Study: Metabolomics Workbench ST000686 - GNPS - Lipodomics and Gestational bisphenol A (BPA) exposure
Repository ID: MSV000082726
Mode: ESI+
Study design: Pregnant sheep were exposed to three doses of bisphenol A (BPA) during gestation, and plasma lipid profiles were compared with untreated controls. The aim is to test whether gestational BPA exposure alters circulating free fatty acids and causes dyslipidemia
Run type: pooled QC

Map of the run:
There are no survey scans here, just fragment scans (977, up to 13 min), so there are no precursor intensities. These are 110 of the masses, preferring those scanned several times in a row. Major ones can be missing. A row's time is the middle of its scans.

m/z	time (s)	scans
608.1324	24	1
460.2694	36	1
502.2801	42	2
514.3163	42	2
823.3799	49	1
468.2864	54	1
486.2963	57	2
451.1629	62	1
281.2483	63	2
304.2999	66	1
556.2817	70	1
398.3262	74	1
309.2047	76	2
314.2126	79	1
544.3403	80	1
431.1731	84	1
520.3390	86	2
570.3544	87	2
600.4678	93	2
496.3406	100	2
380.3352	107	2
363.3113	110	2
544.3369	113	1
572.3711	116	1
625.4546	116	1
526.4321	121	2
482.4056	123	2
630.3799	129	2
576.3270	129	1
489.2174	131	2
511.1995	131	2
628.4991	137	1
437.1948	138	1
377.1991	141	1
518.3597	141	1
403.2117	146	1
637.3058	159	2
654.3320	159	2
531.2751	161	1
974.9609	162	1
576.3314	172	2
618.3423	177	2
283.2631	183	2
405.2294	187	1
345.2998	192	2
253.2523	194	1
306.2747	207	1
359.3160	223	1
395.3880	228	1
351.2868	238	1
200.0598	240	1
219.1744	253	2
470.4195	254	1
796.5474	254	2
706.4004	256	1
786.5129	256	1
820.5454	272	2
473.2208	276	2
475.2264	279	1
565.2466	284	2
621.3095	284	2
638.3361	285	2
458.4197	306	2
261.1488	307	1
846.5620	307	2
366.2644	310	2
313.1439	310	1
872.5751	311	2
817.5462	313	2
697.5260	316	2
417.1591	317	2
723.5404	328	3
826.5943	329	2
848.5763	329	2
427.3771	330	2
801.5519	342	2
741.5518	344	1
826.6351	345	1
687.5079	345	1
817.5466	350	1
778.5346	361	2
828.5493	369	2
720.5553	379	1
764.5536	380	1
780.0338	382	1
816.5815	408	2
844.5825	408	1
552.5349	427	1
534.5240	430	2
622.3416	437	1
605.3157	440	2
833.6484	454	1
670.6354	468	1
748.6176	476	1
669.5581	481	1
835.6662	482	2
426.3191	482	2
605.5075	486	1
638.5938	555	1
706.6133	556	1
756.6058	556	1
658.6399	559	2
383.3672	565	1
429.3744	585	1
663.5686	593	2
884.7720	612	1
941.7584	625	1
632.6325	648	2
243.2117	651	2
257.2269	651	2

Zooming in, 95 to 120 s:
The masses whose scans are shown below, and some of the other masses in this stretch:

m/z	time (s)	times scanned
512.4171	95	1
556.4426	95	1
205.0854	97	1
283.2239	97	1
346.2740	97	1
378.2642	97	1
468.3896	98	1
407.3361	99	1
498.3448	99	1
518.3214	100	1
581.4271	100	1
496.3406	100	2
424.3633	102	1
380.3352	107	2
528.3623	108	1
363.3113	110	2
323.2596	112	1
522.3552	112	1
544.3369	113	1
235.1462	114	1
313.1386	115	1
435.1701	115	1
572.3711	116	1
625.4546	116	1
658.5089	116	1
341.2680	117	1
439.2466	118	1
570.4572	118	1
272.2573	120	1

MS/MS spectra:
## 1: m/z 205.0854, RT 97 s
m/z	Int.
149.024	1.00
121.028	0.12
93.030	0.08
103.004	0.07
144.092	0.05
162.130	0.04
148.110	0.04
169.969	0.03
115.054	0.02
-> Likely Monobutyl phthalate, CCCCOC(=O)c1ccccc1C(=O)O or a close isomer (C12H14O4, [M+H-H2O]+).
Chance of each structure for C12H14O4 [M+H-H2O]+:
  Monobutyl phthalate, CCCCOC(=O)c1ccccc1C(=O)O, p=0.38
  none of these, p=0.62
Peak assignments:
  121.028: C7H5O2+
  149.024: C8H5O3+

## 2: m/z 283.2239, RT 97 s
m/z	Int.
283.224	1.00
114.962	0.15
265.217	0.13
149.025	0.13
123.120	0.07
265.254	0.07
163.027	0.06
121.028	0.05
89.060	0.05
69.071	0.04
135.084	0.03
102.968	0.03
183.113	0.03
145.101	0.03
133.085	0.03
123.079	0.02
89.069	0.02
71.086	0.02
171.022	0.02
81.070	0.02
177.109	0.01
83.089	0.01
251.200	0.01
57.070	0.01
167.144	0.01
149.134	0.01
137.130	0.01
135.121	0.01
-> Fragments with one fitting formula: 89.060 C4H9O2+, 81.070 C6H9+, 71.086 C5H11+, 69.071 C5H9+, 57.070 C4H9+. Commonly read as 89.060 (polyethylene glycol unit), though other structures fit.

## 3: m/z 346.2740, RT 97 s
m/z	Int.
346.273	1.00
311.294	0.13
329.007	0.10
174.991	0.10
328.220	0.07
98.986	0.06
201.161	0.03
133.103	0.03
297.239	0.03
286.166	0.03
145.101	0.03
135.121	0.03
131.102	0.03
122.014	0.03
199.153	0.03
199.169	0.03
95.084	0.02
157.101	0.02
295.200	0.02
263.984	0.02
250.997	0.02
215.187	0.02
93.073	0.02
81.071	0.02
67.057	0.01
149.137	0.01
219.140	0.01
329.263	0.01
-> Tentative composition C22H36NO2+.

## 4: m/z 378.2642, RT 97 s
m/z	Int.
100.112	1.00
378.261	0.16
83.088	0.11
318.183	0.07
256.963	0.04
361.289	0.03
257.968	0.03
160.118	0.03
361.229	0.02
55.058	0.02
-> C22H36NO4+; most likely C22H35NO4 as [M+H]+. No structure assigned.
Peak assignments:
  100.112: C6H14N+
  378.261: C22H36NO4+ (precursor)

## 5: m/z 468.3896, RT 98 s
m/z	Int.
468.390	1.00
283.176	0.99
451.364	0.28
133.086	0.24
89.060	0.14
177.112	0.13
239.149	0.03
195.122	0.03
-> C24H54NO7+; most likely C24H50O7 as [M+NH4]+. No structure assigned. Likely class: Organooxygen compounds.
Chance of each structure for C24H50O7 [M+NH4]+:
  Hexaethylene glycol monododecyl ether, CCCCCCCCCCCCOCCOCCOCCOCCOCCOCCO, p=0.45
  CCCCCCCCCCC(C)OCCOCCOCCOCCOCCOCCO (in silico), p=0.04
  CCCCCCCC(CCCC)OCCOCCOCCOCCOCCOCCO, p=0.03
  none of these, p=0.48
Peak assignments:
  283.176: C12H27O7+
  451.364: C24H51O7+
  468.390: C24H54NO7+ (precursor)

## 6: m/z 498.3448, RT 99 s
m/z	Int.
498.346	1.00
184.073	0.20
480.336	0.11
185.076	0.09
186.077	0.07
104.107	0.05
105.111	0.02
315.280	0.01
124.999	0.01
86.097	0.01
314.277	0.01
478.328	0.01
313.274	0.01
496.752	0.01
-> Tentative composition C24H51NO7P+. What was isolated is the M+2 isotope of that ion.

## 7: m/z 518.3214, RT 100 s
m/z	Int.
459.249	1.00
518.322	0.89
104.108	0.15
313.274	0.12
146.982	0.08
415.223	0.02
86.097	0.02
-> LPC 16:0, C24H50NO7P, [M+Na]+ (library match).
Peak assignments:
  86.097: C5H12N+
  104.108: C5H14NO+
  146.982: C2H5NaO4P+
  313.274: C19H37O3+
  459.249: C21H41NaO7P+
  518.322: C24H50NNaO7P+ (precursor)

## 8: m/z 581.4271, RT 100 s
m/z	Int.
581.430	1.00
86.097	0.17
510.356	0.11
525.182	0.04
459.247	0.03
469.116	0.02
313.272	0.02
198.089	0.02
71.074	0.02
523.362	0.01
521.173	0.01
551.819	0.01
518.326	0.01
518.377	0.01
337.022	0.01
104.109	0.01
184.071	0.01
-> C29H62N2O7P+; most likely C29H62N2O7P as [M]+. No structure assigned.
Chance of each structure for C29H62N2O7P [M]+:
  CCCCCCCCCCCCCCCCCCNC(=O)OCC(COP(=O)(OC)OCC[N+](C)(C)C)OC (in silico), p=0.15
  none of these, p=0.85
Peak assignments:
  86.097: C5H12N+
  198.089: C6H17NO4P+
  313.272: C19H37O3+
  510.356: C25H53NO7P+
  581.430: C29H62N2O7P+ (precursor)

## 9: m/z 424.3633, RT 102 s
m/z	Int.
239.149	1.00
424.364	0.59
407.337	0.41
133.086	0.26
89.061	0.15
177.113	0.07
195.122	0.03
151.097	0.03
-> Likely Laureth-5, CCCCCCCCCCCCOCCOCCOCCOCCOCCO or a close isomer (C22H46O6, [M+NH4]+).
Peak assignments:
  239.149: C10H23O6+
  407.337: C22H47O6+
  424.364: C22H50NO6+ (precursor)

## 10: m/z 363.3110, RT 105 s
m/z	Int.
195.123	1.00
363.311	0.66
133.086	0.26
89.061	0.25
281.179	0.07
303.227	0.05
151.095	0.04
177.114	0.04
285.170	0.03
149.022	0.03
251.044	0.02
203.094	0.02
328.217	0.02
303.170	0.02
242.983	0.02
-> C20H42O5, [M+H]+: 3,6,9,12-Tetraoxatetracosan-1-ol or an isomer (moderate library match). CCCCCCCCCCCCOCCOCCOCCOCCO The spectrum does not place double bonds or branches.
Peak assignments:
  151.095: C6H15O4+
  195.123: C8H19O5+
  363.311: C20H43O5+ (precursor)

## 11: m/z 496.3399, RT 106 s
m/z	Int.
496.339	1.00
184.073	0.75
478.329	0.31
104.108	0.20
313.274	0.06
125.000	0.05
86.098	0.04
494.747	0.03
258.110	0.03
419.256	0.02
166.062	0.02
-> Appears at about the same time as scan 7, and the two masses fit one molecule, C24H50NO7P, as [M+Na]+ there and [M+H]+ here. Lipid: LPC 16:0 (C24H50NO7P, [M+H]+). Branching and the place of the chain on the backbone are not determined.
Peak assignments:
  86.098: C5H12N+
  104.108: C5H14NO+
  125.000: C2H6O4P+
  184.073: C5H15NO4P+
  313.274: C19H37O3+
  478.329: C24H49NO6P+
  496.339: C24H51NO7P+ (precursor)

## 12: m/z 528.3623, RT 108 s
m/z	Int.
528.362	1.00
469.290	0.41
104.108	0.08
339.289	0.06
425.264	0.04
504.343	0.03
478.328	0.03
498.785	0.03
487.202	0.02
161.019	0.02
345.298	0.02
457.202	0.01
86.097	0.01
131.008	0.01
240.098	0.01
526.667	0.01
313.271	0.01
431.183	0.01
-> Precursor loses C3H9N to 469.290. Fragments with one fitting formula: 104.108 C5H14NO+. Commonly read as 104.108 (choline), though other structures fit.

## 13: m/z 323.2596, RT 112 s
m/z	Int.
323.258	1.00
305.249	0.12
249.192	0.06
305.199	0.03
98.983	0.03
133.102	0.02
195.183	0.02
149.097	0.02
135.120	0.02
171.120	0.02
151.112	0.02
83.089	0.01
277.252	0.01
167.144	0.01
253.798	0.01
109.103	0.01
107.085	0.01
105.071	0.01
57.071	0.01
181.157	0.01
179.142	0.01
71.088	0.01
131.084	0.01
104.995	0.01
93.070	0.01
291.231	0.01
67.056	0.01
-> Tentative composition C20H35O3+.
Peak assignments:
  57.071: C4H9+
  93.070: C7H9+
  105.071: C8H9+
  107.085: C8H11+
  109.103: C8H13+
  133.102: C10H13+
  149.097: C10H13O+
  151.112: C10H15O+
  167.144: C11H19O+
  179.142: C12H19O+
  181.157: C12H21O+
  277.252: C19H33O+
  291.231: C19H31O2+
  305.249: C20H33O2+
  323.258: C20H35O3+ (precursor)

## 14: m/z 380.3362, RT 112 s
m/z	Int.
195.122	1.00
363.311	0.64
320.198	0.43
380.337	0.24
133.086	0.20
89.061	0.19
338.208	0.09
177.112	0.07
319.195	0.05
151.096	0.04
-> Comes out with scan 10, and the two masses fit one molecule, C20H42O5, as [M+H]+ there and [M+NH4]+ here. Likely 3,6,9,12-Tetraoxatetracosan-1-ol, CCCCCCCCCCCCOCCOCCOCCOCCO or a close isomer (C20H42O5, [M+NH4]+). Likely class: Organooxygen compounds.
Peak assignments:
  151.096: C6H15O4+
  195.122: C8H19O5+
  363.311: C20H43O5+
  380.337: C20H46NO5+ (precursor)

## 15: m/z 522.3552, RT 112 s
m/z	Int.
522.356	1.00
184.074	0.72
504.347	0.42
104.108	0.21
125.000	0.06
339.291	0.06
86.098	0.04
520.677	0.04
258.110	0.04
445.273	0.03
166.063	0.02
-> [M+H]+ of LPC 18:1, C26H52NO7P (rule-based lipid annotation).
Peak assignments:
  86.098: C5H12N+
  104.108: C5H14NO+
  125.000: C2H6O4P+
  184.074: C5H15NO4P+
  339.291: C21H39O3+
  445.273: C23H42O6P+
  504.347: C26H51NO6P+
  522.356: C26H53NO7P+ (precursor)

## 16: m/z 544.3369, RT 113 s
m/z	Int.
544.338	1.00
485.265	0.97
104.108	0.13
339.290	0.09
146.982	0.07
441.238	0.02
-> Elutes with scan 15, and together they fit one molecule, C26H52NO7P, as [M+H]+ there and [M+Na]+ here. A weak lead: LPC 18:1, C26H52NO7P, [M+Na]+. This ion alone may not settle the call.
Peak assignments:
  104.108: C5H14NO+
  146.982: C2H5NaO4P+
  339.290: C21H39O3+
  485.265: C23H43NaO7P+
  544.338: C26H52NNaO7P+ (precursor)

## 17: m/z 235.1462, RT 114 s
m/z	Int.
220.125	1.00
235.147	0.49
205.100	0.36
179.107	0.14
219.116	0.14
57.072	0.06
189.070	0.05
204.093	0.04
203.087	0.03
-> Tentative composition C18H19+.
Peak assignments:
  205.100: C16H13+
  219.116: C17H15+
  235.147: C18H19+ (precursor)

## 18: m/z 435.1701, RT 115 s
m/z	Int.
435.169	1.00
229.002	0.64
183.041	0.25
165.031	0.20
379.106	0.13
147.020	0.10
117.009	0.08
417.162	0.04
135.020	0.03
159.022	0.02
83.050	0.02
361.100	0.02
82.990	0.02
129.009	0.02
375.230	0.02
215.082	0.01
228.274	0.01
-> C19H33O7P2+; most likely C19H32O7P2 as [M+H]+. No structure assigned.
Chance of each structure for C19H32O7P2 [M+H]+:
  CC(C)(C)c1ccc(OP2OCC(CO)(COP(O)O)CO2)c(C(C)(C)C)c1 (in silico), p=0.20
  none of these, p=0.80
Peak assignments:
  135.020: C4H8O3P+
  147.020: C5H8O3P+
  165.031: C5H10O4P+
  229.002: C5H11O6P2+
  379.106: C15H25O7P2+
  417.162: C19H31O6P2+
  435.169: C19H33O7P2+ (precursor)

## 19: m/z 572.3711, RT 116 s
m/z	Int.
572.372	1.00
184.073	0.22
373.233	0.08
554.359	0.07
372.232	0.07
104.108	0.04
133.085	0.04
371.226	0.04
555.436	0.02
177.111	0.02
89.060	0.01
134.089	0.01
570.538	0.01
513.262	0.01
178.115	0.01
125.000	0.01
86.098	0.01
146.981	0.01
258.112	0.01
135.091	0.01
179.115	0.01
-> C30H55NO7P+; most likely C30H54NO7P as [M+H]+. No structure assigned.
Peak assignments:
  104.108: C5H14NO+
  184.073: C5H15NO4P+
  372.232: C19H35NO4P+
  373.233: C16H38O7P+
  554.359: C30H53NO6P+
  572.372: C30H55NO7P+ (precursor)

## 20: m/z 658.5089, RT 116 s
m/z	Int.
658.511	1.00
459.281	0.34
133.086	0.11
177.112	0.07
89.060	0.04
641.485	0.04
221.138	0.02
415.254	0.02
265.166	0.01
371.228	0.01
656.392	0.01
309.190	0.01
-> C33H72NO11+; most likely C33H68O11 as [M+NH4]+. No structure assigned.
Chance of each structure for C33H68O11 [M+NH4]+:
  CCCCCCCCCCCC(C)OCCOCCOCCOCCOCCOCCOCCOCCOCCOCCO, p=0.28
  C13-Alcohol-10-ethoxylate, CCCCCCCCCCCCCOCCOCCOCCOCCOCCOCCOCCOCCOCCOCCO, p=0.10
  none of these, p=0.62
Peak assignments:
  89.060: C4H9O2+
  133.086: C6H13O3+
  177.112: C8H17O4+
  221.138: C10H21O5+
  265.166: C12H25O6+
  415.254: C18H39O10+
  459.281: C20H43O11+
  641.485: C33H69O11+
  658.511: C33H72NO11+ (precursor)

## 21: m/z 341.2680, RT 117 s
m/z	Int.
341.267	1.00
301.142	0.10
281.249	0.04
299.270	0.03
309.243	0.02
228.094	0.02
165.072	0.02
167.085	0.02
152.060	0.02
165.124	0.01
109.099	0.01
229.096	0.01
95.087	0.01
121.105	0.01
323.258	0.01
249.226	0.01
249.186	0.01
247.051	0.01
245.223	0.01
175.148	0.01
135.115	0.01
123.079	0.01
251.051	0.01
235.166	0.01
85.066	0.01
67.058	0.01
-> Tentative composition C18H38NaO4+. This ion alone may not settle the call.

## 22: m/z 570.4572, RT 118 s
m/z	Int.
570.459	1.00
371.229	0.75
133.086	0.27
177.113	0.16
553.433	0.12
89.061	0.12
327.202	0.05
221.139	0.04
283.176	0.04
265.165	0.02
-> C29H64NO9+; most likely C29H60O9 as [M+NH4]+. No structure assigned.
Chance of each structure for C29H60O9 [M+NH4]+:
  CCCCCCCCCCCC(C)OCCOCCOCCOCCOCCOCCOCCOCCO, p=0.23
  CCCCCCCCCCCCCOCCOCCOCCOCCOCCOCCOCCOCCO, p=0.06
  CCCCCCC(CCCCCC)OCCOCCOCCOCCOCCOCCOCCOCCO (in silico), p=0.03
  none of these, p=0.68
Peak assignments:
  89.061: C4H9O2+
  133.086: C6H13O3+
  177.113: C8H17O4+
  221.139: C10H21O5+
  283.176: C12H27O7+
  327.202: C14H31O8+
  371.229: C16H35O9+
  553.433: C29H61O9+
  570.459: C29H64NO9+ (precursor)

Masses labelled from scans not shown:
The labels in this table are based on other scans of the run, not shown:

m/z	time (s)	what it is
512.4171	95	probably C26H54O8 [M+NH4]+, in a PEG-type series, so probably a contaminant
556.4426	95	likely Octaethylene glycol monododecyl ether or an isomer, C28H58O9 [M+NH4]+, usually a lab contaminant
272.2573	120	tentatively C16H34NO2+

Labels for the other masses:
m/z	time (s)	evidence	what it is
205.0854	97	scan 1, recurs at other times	likely Monobutyl phthalate or an isomer, C12H14O4 [M+H-H2O]+, usually a lab contaminant (perhaps background, or a peak's tail)
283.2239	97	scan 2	unknown
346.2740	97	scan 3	tentatively C22H36NO2+
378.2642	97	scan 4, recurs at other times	probably C22H35NO4 [M+H]+ (perhaps background, or a peak's tail)
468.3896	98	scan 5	probably C24H50O7 [M+NH4]+, in a PEG-type series, so probably a contaminant
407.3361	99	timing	probably [M+H]+ of the molecule that gives 424.3633 (likely Laureth-5 or an isomer), usually a lab contaminant
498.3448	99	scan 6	perhaps an isotope peak of C24H51NO7P+
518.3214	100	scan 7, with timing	probably [M+Na]+ of the molecule that gives 496.3406 (LPC 16:0)
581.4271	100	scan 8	probably C29H62N2O7P [M]+
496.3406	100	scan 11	LPC 16:0, C24H50NO7P [M+H]+
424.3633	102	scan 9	likely Laureth-5 or an isomer, C22H46O6 [M+NH4]+, usually a lab contaminant
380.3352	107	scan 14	likely 3,6,9,12-Tetraoxatetracosan-1-ol or an isomer, C20H42O5 [M+NH4]+, usually a lab contaminant
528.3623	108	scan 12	unknown
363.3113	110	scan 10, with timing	probably [M+H]+ of the molecule that gives 380.3352 (likely 3,6,9,12-Tetraoxatetracosan-1-ol or an isomer), usually a lab contaminant
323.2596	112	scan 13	tentatively C20H35O3+
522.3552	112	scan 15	LPC 18:1, C26H52NO7P [M+H]+
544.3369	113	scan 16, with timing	probably [M+Na]+ of the molecule that gives 522.3552 (LPC 18:1)
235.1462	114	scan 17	tentatively C18H19+
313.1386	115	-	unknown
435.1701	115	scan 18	probably C19H32O7P2 [M+H]+
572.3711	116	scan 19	probably C30H54NO7P [M+H]+
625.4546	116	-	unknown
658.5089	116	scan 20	probably C33H68O11 [M+NH4]+
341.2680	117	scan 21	tentatively C18H38NaO4+
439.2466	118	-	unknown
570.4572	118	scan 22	probably C29H60O9 [M+NH4]+, in a PEG-type series, so probably a contaminant

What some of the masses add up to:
- At 100 s, 2 masses probably come from one molecule, LPC 16:0 (C24H50NO7P): 496.3406 [M+H]+ and 518.3214 [M+Na]+.
- At 102 s, 2 masses probably come from one molecule, likely Laureth-5 or an isomer (C22H46O6), usually a lab contaminant: 424.3633 [M+NH4]+ and 407.3361 [M+H]+.
- At 107 s, 2 masses probably come from one molecule, likely 3,6,9,12-Tetraoxatetracosan-1-ol or an isomer (C20H42O5), usually a lab contaminant: 380.3352 [M+NH4]+ and 363.3113 [M+H]+.
- At 112 s, 2 masses probably come from one molecule, LPC 18:1 (C26H52NO7P): 522.3552 [M+H]+ and 544.3369 [M+Na]+.